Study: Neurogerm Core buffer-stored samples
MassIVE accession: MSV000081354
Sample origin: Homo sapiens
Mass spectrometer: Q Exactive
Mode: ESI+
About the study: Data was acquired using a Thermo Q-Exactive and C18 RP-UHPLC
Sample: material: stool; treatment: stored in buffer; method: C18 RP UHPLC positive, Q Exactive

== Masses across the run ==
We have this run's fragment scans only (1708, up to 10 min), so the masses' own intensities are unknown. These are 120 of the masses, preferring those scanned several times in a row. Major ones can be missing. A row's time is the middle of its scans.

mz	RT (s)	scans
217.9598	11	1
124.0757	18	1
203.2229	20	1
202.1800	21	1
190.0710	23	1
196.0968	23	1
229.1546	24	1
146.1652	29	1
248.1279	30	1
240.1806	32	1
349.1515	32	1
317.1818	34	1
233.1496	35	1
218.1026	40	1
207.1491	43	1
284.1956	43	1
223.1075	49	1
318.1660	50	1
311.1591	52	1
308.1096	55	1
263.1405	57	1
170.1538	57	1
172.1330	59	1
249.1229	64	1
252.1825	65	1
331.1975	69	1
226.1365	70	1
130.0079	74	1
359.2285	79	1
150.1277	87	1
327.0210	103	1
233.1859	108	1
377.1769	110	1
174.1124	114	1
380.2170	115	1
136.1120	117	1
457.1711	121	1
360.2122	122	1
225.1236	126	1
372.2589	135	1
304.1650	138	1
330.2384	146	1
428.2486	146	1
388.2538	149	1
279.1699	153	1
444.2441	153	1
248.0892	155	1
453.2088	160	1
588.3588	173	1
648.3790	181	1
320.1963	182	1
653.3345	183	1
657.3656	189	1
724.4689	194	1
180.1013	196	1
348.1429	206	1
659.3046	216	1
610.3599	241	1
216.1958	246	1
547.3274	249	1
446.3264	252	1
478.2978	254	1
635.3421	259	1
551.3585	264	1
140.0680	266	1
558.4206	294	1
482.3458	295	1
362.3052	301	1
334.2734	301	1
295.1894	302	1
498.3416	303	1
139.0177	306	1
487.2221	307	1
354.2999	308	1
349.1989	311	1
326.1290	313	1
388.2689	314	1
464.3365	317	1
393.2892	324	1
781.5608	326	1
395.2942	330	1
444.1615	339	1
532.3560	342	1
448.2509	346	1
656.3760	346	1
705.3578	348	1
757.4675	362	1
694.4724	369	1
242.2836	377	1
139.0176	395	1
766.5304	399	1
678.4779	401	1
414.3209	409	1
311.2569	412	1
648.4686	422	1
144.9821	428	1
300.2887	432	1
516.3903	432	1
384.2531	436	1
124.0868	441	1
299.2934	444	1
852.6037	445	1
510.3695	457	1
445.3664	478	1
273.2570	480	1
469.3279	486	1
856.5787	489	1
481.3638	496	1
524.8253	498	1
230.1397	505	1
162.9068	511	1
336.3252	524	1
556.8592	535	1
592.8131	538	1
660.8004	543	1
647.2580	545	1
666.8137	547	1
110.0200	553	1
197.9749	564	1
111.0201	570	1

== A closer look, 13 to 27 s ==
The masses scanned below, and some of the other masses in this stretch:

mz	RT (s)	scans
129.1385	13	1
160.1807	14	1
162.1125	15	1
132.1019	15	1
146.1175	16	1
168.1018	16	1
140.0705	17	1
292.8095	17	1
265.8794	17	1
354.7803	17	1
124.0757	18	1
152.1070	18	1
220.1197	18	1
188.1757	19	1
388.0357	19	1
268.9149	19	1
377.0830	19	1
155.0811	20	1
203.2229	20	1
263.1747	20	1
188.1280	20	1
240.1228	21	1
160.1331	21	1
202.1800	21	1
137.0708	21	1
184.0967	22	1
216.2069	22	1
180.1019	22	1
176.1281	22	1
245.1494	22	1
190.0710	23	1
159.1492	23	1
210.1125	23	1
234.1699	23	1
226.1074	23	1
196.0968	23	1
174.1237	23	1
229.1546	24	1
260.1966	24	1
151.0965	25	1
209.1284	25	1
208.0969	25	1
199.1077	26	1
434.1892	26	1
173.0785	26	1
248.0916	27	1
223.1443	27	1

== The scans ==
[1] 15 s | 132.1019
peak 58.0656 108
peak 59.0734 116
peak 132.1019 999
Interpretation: The ion is C6H14NO2+.
Peak formulas, by exact mass: 58.0656 C3H8N+ (C3H6O2 lost); 132.1019 C6H14NO2+ precursor

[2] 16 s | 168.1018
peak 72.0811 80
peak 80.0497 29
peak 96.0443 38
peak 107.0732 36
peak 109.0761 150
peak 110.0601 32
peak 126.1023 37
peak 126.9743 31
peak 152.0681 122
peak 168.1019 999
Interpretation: The ion is C9H14NO2+.

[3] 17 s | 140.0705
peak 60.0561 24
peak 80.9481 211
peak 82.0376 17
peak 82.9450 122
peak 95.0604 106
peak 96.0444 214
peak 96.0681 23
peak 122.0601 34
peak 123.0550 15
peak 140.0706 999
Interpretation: Likely formula C7H9NO2 ([M+H]+, ion C7H10NO2+).

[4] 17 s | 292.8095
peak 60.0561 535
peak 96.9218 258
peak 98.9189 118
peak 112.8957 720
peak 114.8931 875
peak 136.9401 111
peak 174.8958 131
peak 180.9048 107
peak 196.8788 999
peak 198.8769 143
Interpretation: Likely inorganic or metal-containing ion.

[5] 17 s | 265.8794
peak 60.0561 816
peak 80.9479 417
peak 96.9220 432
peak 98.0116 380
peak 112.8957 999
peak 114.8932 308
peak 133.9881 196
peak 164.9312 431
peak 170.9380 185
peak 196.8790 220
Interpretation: Likely inorganic or metal-containing ion.

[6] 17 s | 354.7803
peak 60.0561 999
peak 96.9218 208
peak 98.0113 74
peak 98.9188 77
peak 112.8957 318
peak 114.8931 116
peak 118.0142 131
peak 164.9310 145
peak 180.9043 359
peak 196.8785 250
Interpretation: Likely inorganic or metal-containing ion.

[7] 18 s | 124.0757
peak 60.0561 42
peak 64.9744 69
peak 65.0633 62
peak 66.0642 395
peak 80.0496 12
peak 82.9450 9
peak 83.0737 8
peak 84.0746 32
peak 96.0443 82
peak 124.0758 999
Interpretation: Likely formula C7H9NO ([M+H]+, ion C7H10NO+).

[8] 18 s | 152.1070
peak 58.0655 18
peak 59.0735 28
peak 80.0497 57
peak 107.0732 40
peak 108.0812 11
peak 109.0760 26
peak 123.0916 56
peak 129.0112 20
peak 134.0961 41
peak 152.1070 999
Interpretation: Tentative composition C9H14NO+.
Chance of each structure for C9H13NO [M+H]+: 8% 2-(N-methylanilino)ethanol, CN(CCO)c1ccccc1; 7% 1-(3-ethyl-4-pyridinyl)ethanol, CCc1cnccc1C(C)O; 4% 2-(4-methylanilino)ethanol, Cc1ccc(NCCO)cc1; 81% something else
Peak formulas, by exact mass: 58.0655 C3H8N+ (C6H6O lost); 80.0497 C5H6N+ (C4H8O lost); 107.0732 C7H9N+•; 108.0812 C7H10N+ (C2H4O lost); 134.0961 C9H12N+ (H2O lost); 152.1070 C9H14NO+ precursor

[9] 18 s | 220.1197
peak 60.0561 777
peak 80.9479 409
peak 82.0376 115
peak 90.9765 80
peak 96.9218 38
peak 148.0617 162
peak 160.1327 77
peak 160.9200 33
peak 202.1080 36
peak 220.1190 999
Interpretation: Tentatively Zeatin, CC(=CCNc1nc[nH]c2ncnc1-2)CO (C10H13N5O, [M+H]+). This scan alone may not settle the call.
Chance of each structure for C10H13N5O [M+H]+: 66% Zeatin, CC(=CCNc1nc[nH]c2ncnc1-2)CO; 34% something else
Peak formulas, by exact mass: 148.0617 C6H6N5+ (C4H8O lost); 202.1080 C10H12N5+ (H2O lost); 220.1190 C10H14N5O+ precursor

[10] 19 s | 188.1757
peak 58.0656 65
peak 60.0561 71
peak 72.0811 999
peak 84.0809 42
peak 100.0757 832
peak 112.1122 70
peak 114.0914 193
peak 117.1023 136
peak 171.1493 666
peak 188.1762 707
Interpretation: Neutral formula C9H21N3O ([M+H]+); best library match N1-Acetylspermidine, SMILES CC(=O)NCCCNCCCCN.
Peak formulas, by exact mass: 58.0656 C3H8N+ (C6H14N2O lost); 72.0811 C4H10N+ (C5H12N2O lost); 84.0809 C5H10N+ (C4H12N2O lost); 100.0757 C5H10NO+ (C4H12N2 lost); 112.1122 C7H14N+ (C2H8N2O lost); 114.0914 C6H12NO+ (C3H10N2 lost); 117.1023 C5H13N2O+ (C4H9N lost); 171.1493 C9H19N2O+ (NH3 lost); 188.1762 C9H22N3O+ precursor

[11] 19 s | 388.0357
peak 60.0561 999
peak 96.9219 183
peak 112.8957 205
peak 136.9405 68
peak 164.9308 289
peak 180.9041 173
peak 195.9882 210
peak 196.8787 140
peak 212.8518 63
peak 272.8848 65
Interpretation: Likely inorganic or metal-containing ion.

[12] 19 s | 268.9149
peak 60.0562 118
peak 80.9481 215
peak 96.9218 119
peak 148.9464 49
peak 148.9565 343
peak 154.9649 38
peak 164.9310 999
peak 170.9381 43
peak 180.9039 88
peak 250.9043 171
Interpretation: Likely inorganic or metal-containing ion.

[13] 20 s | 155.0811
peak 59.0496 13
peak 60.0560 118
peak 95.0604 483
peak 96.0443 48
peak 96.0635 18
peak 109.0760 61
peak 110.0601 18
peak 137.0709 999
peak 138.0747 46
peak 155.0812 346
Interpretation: Likely formula C7H10N2O2 ([M+H]+, ion C7H11N2O2+).
Peak formulas, by exact mass: 95.0604 C5H7N2+ (C2H4O2 lost); 96.0443 C5H6NO+ (C2H5NO lost); 109.0760 C6H9N2+ (CH2O2 lost); 137.0709 C7H9N2O+ (H2O lost); 155.0812 C7H11N2O2+ precursor

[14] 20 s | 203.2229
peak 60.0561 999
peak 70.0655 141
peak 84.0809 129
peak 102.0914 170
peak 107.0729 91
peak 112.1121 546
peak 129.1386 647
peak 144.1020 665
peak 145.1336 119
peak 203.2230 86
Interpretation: Tentatively Spermine, NCCCNCCCCNCCCN (C10H26N4, [M+H]+). Likely class: Organonitrogen compounds.
Chance of each structure for C10H26N4 [M+H]+: 56% Spermine, NCCCNCCCCNCCCN; 9% Thermospermine, NCCCCNCCCNCCCN; 35% something else
Peak formulas, by exact mass: 70.0655 C4H8N+; 84.0809 C5H10N+; 129.1386 C7H17N2+ (C3H10N2 lost); 203.2230 C10H27N4+ precursor

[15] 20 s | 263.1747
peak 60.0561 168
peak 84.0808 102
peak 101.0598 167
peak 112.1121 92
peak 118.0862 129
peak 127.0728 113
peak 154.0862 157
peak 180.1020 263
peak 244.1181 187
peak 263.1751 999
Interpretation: Low-mass fragments fit 154.0862 C8H12NO2+, 118.0862 C5H12NO2+, 112.1121 C7H14N+, 101.0598 C5H9O2+, 84.0808 C5H10N+. Commonly read as 84.0808 (lysine or pipecolate immonium), though other structures fit. No confident formula. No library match.

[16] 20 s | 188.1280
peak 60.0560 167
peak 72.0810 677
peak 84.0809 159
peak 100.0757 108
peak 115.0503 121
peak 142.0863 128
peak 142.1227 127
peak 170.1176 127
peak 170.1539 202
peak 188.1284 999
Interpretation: Likely formula C9H17NO3 ([M+H]+, ion C9H18NO3+).
Peak formulas, by exact mass: 72.0810 C4H10N+ (C5H8O3 lost); 84.0809 C5H10N+ (C4H8O3 lost); 100.0757 C5H10NO+ (C4H8O2 lost); 142.0863 C7H12NO2+ (C2H6O lost); 142.1227 C8H16NO+ (CH2O2 lost); 170.1176 C9H16NO2+ (H2O lost); 188.1284 C9H18NO3+ precursor

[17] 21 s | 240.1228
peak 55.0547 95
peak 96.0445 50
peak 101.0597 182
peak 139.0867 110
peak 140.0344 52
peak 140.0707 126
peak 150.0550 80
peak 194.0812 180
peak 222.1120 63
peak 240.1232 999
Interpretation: Likely formula C12H17NO4 ([M+H]+, ion C12H18NO4+).
Peak formulas, by exact mass: 55.0547 C4H7+ (C8H11NO4 lost); 96.0445 C5H6NO+ (C7H12O3 lost); 101.0597 C5H9O2+ (C7H9NO2 lost); 140.0344 C6H6NO3+ (C6H12O lost); 140.0707 C7H10NO2+ (C5H8O2 lost); 150.0550 C8H8NO2+ (C4H10O2 lost); 194.0812 C10H12NO3+ (C2H6O lost); 222.1120 C12H16NO3+ (H2O lost); 240.1232 C12H18NO4+ precursor

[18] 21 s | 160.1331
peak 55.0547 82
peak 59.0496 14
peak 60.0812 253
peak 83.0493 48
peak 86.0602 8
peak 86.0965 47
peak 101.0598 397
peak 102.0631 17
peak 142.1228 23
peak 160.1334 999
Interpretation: The ion is C8H18NO2+.
Peak formulas, by exact mass: 55.0547 C4H7+ (C4H11NO2 lost); 60.0812 C3H10N+ (C5H8O2 lost); 83.0493 C5H7O+; 86.0965 C5H12N+ (C3H6O2 lost); 101.0598 C5H9O2+ (C3H9N lost); 142.1228 C8H16NO+ (H2O lost); 160.1334 C8H18NO2+ precursor

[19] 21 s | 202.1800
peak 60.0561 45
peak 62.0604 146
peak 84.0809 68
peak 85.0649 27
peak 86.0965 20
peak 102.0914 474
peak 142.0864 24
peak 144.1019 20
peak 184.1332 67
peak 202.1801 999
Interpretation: Tentative: 4-Hydroxy-1-(2-hydroxyethyl)-2,2,6,6-tetramethylpiperidine (C11H23NO2, [M+H]+), C1C(O)CC(C)(C)N(CCO)C1(C)C, or a close isomer.
Peak formulas, by exact mass: 62.0604 C2H8NO+ (C9H16O lost); 84.0809 C5H10N+ (C6H14O2 lost); 85.0649 C5H9O+ (C6H15NO lost); 102.0914 C5H12NO+ (C6H12O lost); 202.1801 C11H24NO2+ precursor

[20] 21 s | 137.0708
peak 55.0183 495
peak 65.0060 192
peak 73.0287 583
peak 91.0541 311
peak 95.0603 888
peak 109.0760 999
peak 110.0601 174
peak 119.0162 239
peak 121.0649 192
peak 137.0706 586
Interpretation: The ion is C7H9N2O+.
Peak formulas, by exact mass: 55.0183 C3H3O+ (C4H6N2 lost); 95.0603 C5H7N2+ (C2H2O lost); 109.0760 C6H9N2+ (CO lost); 110.0601 C6H8NO+ (HCN lost); 137.0706 C7H9N2O+ precursor

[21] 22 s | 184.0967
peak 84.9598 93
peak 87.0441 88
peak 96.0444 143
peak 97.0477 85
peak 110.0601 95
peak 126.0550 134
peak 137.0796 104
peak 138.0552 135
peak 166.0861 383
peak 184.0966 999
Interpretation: The ion is C9H14NO3+.
Peak formulas, by exact mass: 87.0441 C4H7O2+ (C5H7NO lost); 96.0444 C5H6NO+ (C4H8O2 lost); 110.0601 C6H8NO+ (C3H6O2 lost); 126.0550 C6H8NO2+ (C3H6O lost); 138.0552 C7H8NO2+ (C2H6O lost); 166.0861 C9H12NO2+ (H2O lost); 184.0966 C9H14NO3+ precursor

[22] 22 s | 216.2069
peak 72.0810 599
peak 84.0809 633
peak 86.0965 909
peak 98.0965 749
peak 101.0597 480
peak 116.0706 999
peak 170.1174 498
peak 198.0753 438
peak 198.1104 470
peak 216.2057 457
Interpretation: Likely formula C11H25N3O ([M+H]+, ion C11H26N3O+). Likely class: Carboximidic acids and derivatives. This scan alone may not settle the call.
Peak formulas, by exact mass: 72.0810 C4H10N+ (C7H16N2O lost); 84.0809 C5H10N+ (C6H16N2O lost); 86.0965 C5H12N+ (C6H14N2O lost); 98.0965 C6H12N+ (C5H14N2O lost); 216.2057 C11H26N3O+ precursor

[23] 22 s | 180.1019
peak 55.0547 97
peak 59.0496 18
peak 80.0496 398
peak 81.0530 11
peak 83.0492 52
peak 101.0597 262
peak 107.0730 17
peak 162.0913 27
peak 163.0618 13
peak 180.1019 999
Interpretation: The ion is C10H14NO2+.
Peak formulas, by exact mass: 55.0547 C4H7+ (C6H7NO2 lost); 59.0496 C3H7O+ (C7H7NO lost); 80.0496 C5H6N+ (C5H8O2 lost); 83.0492 C5H7O+ (C5H7NO lost); 101.0597 C5H9O2+ (C5H5N lost); 162.0913 C10H12NO+ (H2O lost); 180.1019 C10H14NO2+ precursor

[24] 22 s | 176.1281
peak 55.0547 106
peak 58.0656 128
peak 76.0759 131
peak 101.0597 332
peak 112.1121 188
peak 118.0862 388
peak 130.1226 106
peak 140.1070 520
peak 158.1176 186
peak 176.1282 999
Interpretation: Likely formula C8H17NO3 ([M+H]+, ion C8H18NO3+).
Chance of each structure for C8H17NO3 [M+H]+: 33% 5-(2-hydroxypropylamino)pentanoic acid, CC(O)CNCCCCC(=O)O; 6% 5-(1-hydroxypropan-2-ylamino)pentanoic acid, CC(CO)NCCCCC(=O)O; 61% something else
Peak formulas, by exact mass: 55.0547 C4H7+ (C4H11NO3 lost); 58.0656 C3H8N+ (C5H10O3 lost); 76.0759 C3H10NO+ (C5H8O2 lost); 101.0597 C5H9O2+ (C3H9NO lost); 112.1121 C7H14N+ (CH2O2 + H2O lost); 118.0862 C5H12NO2+ (C3H6O lost); 130.1226 C7H16NO+ (CH2O2 lost); 140.1070 C8H14NO+ (2 H2O lost); 158.1176 C8H16NO2+ (H2O lost); 176.1282 C8H18NO3+ precursor

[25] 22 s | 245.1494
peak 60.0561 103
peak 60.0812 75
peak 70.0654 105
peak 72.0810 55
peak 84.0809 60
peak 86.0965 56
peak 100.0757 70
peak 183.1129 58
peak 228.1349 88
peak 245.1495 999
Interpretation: Tentative composition C11H21N2O4+.
Peak formulas, by exact mass: 60.0812 C3H10N+ (C8H11NO4 lost); 70.0654 C4H8N+ (C7H13NO4 lost); 72.0810 C4H10N+ (C7H11NO4 lost); 84.0809 C5H10N+ (C6H11NO4 lost); 86.0965 C5H12N+ (C6H9NO4 lost); 100.0757 C5H10NO+ (C6H11NO3 lost); 183.1129 C9H15N2O2+ (C2H6O2 lost); 245.1495 C11H21N2O4+ precursor

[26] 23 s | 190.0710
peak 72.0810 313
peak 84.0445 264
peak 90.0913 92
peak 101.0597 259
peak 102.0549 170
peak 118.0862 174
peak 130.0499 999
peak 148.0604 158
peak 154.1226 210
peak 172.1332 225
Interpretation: [M+H]+ of C7H11NO5, probably N-acetyl-dl-glutamic acid, CC(=O)NC(CCC(=O)O)C(=O)O. Likely class: Carboxylic acids and derivatives.
Chance of each structure for C7H11NO5 [M+H]+: 87% N-acetyl-dl-glutamic acid, CC(=O)NC(CCC(=O)O)C(=O)O; 13% something else
Peak formulas, by exact mass: 72.0810 C4H10N+ (C3H2O5 lost); 84.0445 C4H6NO+ (C3H6O4 lost); 90.0913 C4H12NO+ (C3O4 lost); 101.0597 C5H9O2+ (C2H3NO3 lost); 102.0549 C4H8NO2+ (C3H4O3 lost); 118.0862 C5H12NO2+ (C2O3 lost); 130.0499 C5H8NO3+ (C2H4O2 lost); 148.0604 C5H10NO4+ (C2H2O lost)

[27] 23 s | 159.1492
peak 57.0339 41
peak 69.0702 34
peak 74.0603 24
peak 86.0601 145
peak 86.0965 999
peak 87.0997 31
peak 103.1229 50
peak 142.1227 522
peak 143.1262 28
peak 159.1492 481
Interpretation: C8H18N2O, seen as [M+H]+. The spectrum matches C3:0 Cadaverine, CCC(=O)NCCCCCN (MSI level 2).
Peak formulas, by exact mass: 57.0339 C3H5O+ (C5H14N2 lost); 69.0702 C5H9+ (C3H10N2O lost); 74.0603 C3H8NO+ (C5H11N lost); 86.0601 C4H8NO+ (C4H11N lost); 86.0965 C5H12N+ (C3H7NO lost); 103.1229 C5H15N2+ (C3H4O lost); 142.1227 C8H16NO+ (NH3 lost); 159.1492 C8H19N2O+ precursor

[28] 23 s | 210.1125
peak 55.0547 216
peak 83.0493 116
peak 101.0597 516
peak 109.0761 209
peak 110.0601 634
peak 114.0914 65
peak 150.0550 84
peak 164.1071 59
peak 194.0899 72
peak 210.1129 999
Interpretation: The ion is C11H16NO3+.
Chance of each structure for C11H15NO3 [M+H]+: 6% 5-(4-methyl-2-oxo-1-pyridinyl)pentanoic acid, Cc1ccn(CCCCC(=O)O)c(=O)c1; 4% 5-(3-methyl-2-oxo-1-pyridinyl)pentanoic acid, Cc1cccn(CCCCC(=O)O)c1=O; 90% something else
Peak formulas, by exact mass: 55.0547 C4H7+ (C7H9NO3 lost); 83.0493 C5H7O+ (C6H9NO2 lost); 101.0597 C5H9O2+ (C6H7NO lost); 110.0601 C6H8NO+ (C5H8O2 lost); 114.0914 C6H12NO+ (C5H4O2 lost); 150.0550 C8H8NO2+ (C3H8O lost); 164.1071 C10H14NO+ (CH2O2 lost); 210.1129 C11H16NO3+ precursor

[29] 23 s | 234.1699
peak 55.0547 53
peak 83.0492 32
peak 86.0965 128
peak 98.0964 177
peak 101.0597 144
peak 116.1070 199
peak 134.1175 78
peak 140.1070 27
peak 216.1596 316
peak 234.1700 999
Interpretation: Likely formula C11H23NO4 ([M+H]+, ion C11H24NO4+).
Chance of each structure for C11H23NO4 [M+H]+: 11% CC(O)CN(CCCCC(=O)O)CC(C)O (in silico); 89% something else
Peak formulas, by exact mass: 55.0547 C4H7+ (C7H17NO4 lost); 83.0492 C5H7O+; 86.0965 C5H12N+ (C6H12O4 lost); 98.0964 C6H12N+ (C5H12O4 lost); 101.0597 C5H9O2+ (C6H15NO2 lost); 116.1070 C6H14NO+ (C5H10O3 lost); 134.1175 C6H16NO2+ (C5H8O2 lost); 140.1070 C8H14NO+; 216.1596 C11H22NO3+ (H2O lost); 234.1700 C11H24NO4+ precursor

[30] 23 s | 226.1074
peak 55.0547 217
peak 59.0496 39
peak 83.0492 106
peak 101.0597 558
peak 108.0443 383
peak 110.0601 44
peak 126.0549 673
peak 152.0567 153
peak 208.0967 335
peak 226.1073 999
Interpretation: Likely formula C11H15NO4 ([M+H]+, ion C11H16NO4+).
Peak formulas, by exact mass: 55.0547 C4H7+ (C7H9NO4 lost); 59.0496 C3H7O+ (C8H9NO3 lost); 83.0492 C5H7O+ (C6H9NO3 lost); 101.0597 C5H9O2+ (C6H7NO2 lost); 108.0443 C6H6NO+ (C5H10O3 lost); 110.0601 C6H8NO+ (C5H8O3 lost); 126.0549 C6H8NO2+ (C5H8O2 lost); 208.0967 C11H14NO3+ (H2O lost); 226.1073 C11H16NO4+ precursor

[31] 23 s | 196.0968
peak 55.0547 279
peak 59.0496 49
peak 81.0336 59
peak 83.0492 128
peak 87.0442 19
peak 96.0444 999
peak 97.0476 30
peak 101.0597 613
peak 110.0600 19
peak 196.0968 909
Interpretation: The ion is C10H14NO3+.
Chance of each structure for C10H13NO3 [M+H]+: 14% 5-(4-oxo-1-pyridinyl)pentanoic acid, O=C(O)CCCCn1ccc(=O)cc1; 3% O=C([O-])CCCC[n+]1cccc(O)c1 (in silico); 83% something else
Peak formulas, by exact mass: 55.0547 C4H7+ (C6H7NO3 lost); 59.0496 C3H7O+ (C7H7NO2 lost); 81.0336 C5H5O+ (C5H9NO2 lost); 83.0492 C5H7O+ (C5H7NO2 lost); 96.0444 C5H6NO+ (C5H8O2 lost); 101.0597 C5H9O2+ (C5H5NO lost); 196.0968 C10H14NO3+ precursor

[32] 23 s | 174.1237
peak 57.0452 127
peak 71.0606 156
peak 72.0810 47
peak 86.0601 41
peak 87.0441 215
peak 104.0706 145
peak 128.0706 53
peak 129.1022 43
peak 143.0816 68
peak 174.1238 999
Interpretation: Likely formula C7H15N3O2 ([M+H]+, ion C7H16N3O2+).
Chance of each structure for C7H15N3O2 [M+H]+: 22% CN=C(NC)NCCCC(=O)O (in silico); 78% something else
Peak formulas, by exact mass: 57.0452 C2H5N2+ (C5H11NO2 lost); 71.0606 C3H7N2+ (C4H9NO2 lost); 72.0810 C4H10N+ (C3H6N2O2 lost); 86.0601 C4H8NO+ (C3H8N2O lost); 87.0441 C4H7O2+ (C3H9N3 lost); 104.0706 C4H10NO2+ (C3H6N2 lost); 128.0706 C6H10NO2+ (CH6N2 lost); 129.1022 C6H13N2O+ (CH3NO lost); 143.0816 C6H11N2O2+ (CH5N lost); 174.1238 C7H16N3O2+ precursor

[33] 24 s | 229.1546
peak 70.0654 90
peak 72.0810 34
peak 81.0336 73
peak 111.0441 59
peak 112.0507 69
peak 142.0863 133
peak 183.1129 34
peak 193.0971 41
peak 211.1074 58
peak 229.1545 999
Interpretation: The ion is C11H21N2O3+. Another ion of the same compound would help confirm this.
Peak formulas, by exact mass: 70.0654 C4H8N+ (C7H13NO3 lost); 72.0810 C4H10N+ (C7H11NO3 lost); 81.0336 C5H5O+ (C6H16N2O2 lost); 111.0441 C6H7O2+ (C5H14N2O lost); 142.0863 C7H12NO2+ (C4H9NO lost); 183.1129 C9H15N2O2+ (C2H6O lost); 229.1545 C11H21N2O3+ precursor

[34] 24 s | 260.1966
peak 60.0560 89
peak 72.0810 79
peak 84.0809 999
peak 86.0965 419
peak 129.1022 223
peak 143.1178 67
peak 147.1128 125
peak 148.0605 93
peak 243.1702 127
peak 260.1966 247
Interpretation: Likely formula C12H25N3O3 ([M+H]+, ion C12H26N3O3+). Likely class: Carboxylic acids and derivatives.
Chance of each structure for C12H25N3O3 [M+H]+: 17% isoleucyl-lysine, CCC(C)C(N)C(=O)NC(CCCCN)C(=O)O; 10% leucyllysine, CC(C)CC(N)C(=O)NC(CCCCN)C(=O)O; 4% H-Lys-Leu-OH, CC(C)CC(NC(=O)C(N)CCCCN)C(=O)O; 4% Lysyl-Isoleucine, CCC(C)C(NC(=O)C(N)CCCCN)C(=O)O; 65% something else
Peak formulas, by exact mass: 72.0810 C4H10N+ (C8H16N2O3 lost); 84.0809 C5H10N+ (C7H16N2O3 lost); 86.0965 C5H12N+ (C7H14N2O3 lost); 129.1022 C6H13N2O+ (C6H13NO2 lost); 143.1178 C7H15N2O+ (C5H11NO2 lost); 147.1128 C6H15N2O2+ (C6H11NO lost); 243.1702 C12H23N2O3+ (NH3 lost); 260.1966 C12H26N3O3+ precursor

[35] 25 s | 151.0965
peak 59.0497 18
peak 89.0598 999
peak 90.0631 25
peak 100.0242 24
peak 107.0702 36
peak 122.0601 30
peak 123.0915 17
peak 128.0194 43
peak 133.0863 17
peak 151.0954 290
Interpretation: [M+H]+ of C6H14O4, probably Triethylene glycol, OCCOCCOCCO. Likely class: Organooxygen compounds.
Chance of each structure for C6H14O4 [M+H]+: 80% Triethylene glycol, OCCOCCOCCO; 20% something else
Peak formulas, by exact mass: 89.0598 C4H9O2+ (C2H6O2 lost); 151.0954 C6H15O4+ precursor

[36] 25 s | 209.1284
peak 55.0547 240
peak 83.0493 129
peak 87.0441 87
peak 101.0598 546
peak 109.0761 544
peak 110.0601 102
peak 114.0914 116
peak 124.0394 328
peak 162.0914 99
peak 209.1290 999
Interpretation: Tentative composition C11H17N2O2+.
Peak formulas, by exact mass: 55.0547 C4H7+ (C7H10N2O2 lost); 83.0493 C5H7O+ (C6H10N2O lost); 87.0441 C4H7O2+ (C7H10N2 lost); 101.0598 C5H9O2+ (C6H8N2 lost); 109.0761 C6H9N2+ (C5H8O2 lost); 110.0601 C6H8NO+ (C5H9NO lost); 114.0914 C6H12NO+ (C5H5NO lost); 124.0394 C6H6NO2+ (C5H11N lost); 162.0914 C10H12NO+ (CH5NO lost); 209.1290 C11H17N2O2+ precursor

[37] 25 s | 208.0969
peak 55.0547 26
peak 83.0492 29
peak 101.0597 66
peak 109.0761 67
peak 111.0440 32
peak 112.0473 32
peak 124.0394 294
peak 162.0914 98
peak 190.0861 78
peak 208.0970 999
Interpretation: The ion is C11H14NO3+.
Peak formulas, by exact mass: 55.0547 C4H7+ (C7H7NO3 lost); 83.0492 C5H7O+ (C6H7NO2 lost); 101.0597 C5H9O2+ (C6H5NO lost); 111.0440 C6H7O2+ (C5H7NO lost); 124.0394 C6H6NO2+ (C5H8O lost); 162.0914 C10H12NO+ (CH2O2 lost); 190.0861 C11H12NO2+ (H2O lost); 208.0970 C11H14NO3+ precursor

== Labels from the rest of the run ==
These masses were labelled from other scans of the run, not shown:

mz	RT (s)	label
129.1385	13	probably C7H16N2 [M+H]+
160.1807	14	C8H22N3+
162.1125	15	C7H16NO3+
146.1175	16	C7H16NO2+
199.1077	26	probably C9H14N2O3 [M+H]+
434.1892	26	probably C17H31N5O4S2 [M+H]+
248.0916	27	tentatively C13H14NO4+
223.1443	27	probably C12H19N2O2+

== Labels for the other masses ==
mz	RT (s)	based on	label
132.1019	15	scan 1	C6H14NO2+
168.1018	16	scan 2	probably C9H14NO2+
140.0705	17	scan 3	probably C7H9NO2 [M+H]+
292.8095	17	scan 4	probably an inorganic or metal-containing ion
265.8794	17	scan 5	probably an inorganic or metal-containing ion
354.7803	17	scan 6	probably an inorganic or metal-containing ion
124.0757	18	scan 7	probably C7H9NO [M+H]+
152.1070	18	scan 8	tentatively C9H14NO+
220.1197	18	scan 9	tentatively Zeatin, C10H13N5O [M+H]+
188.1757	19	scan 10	putatively N1-Acetylspermidine, C9H21N3O [M+H]+
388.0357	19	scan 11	probably an inorganic or metal-containing ion
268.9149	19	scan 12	probably an inorganic or metal-containing ion
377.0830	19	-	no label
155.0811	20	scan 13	probably C7H10N2O2 [M+H]+
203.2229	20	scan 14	tentatively Spermine, C10H26N4 [M+H]+
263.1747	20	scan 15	no label
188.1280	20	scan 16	probably C9H17NO3 [M+H]+
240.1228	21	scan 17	probably C12H17NO4 [M+H]+
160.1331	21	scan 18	C8H18NO2+
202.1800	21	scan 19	tentatively 4-Hydroxy-1-(2-hydroxyethyl)-2,2,6,6-tetramethylpiperidine or an isomer, C11H23NO2 [M+H]+, usually a lab contaminant
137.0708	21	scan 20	C7H9N2O+
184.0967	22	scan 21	C9H14NO3+
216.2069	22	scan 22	probably C11H25N3O [M+H]+
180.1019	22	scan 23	C10H14NO2+
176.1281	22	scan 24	probably C8H17NO3 [M+H]+
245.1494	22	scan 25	tentatively C11H21N2O4+
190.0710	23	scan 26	likely N-acetyl-dl-glutamic acid, C7H11NO5 [M+H]+
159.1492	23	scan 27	putatively C3:0 Cadaverine, C8H18N2O [M+H]+
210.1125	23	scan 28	C11H16NO3+
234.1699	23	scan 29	probably C11H23NO4 [M+H]+
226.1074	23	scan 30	probably C11H15NO4 [M+H]+
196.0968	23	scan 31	C10H14NO3+
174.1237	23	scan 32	probably C7H15N3O2 [M+H]+
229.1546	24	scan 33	probably C11H21N2O3+
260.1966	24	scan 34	probably C12H25N3O3 [M+H]+
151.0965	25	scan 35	likely Triethylene glycol, C6H14O4 [M+H]+, usually a lab contaminant
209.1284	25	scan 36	tentatively C11H17N2O2+
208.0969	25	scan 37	C11H14NO3+
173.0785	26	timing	probably [M+Na]+ of the molecule that gives 151.0965 (likely Triethylene glycol), usually a lab contaminant

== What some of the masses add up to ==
- At 25 s, 2 masses probably come from one molecule, likely Triethylene glycol (C6H14O4), usually a lab contaminant: 151.0965 [M+H]+ and 173.0785 [M+Na]+.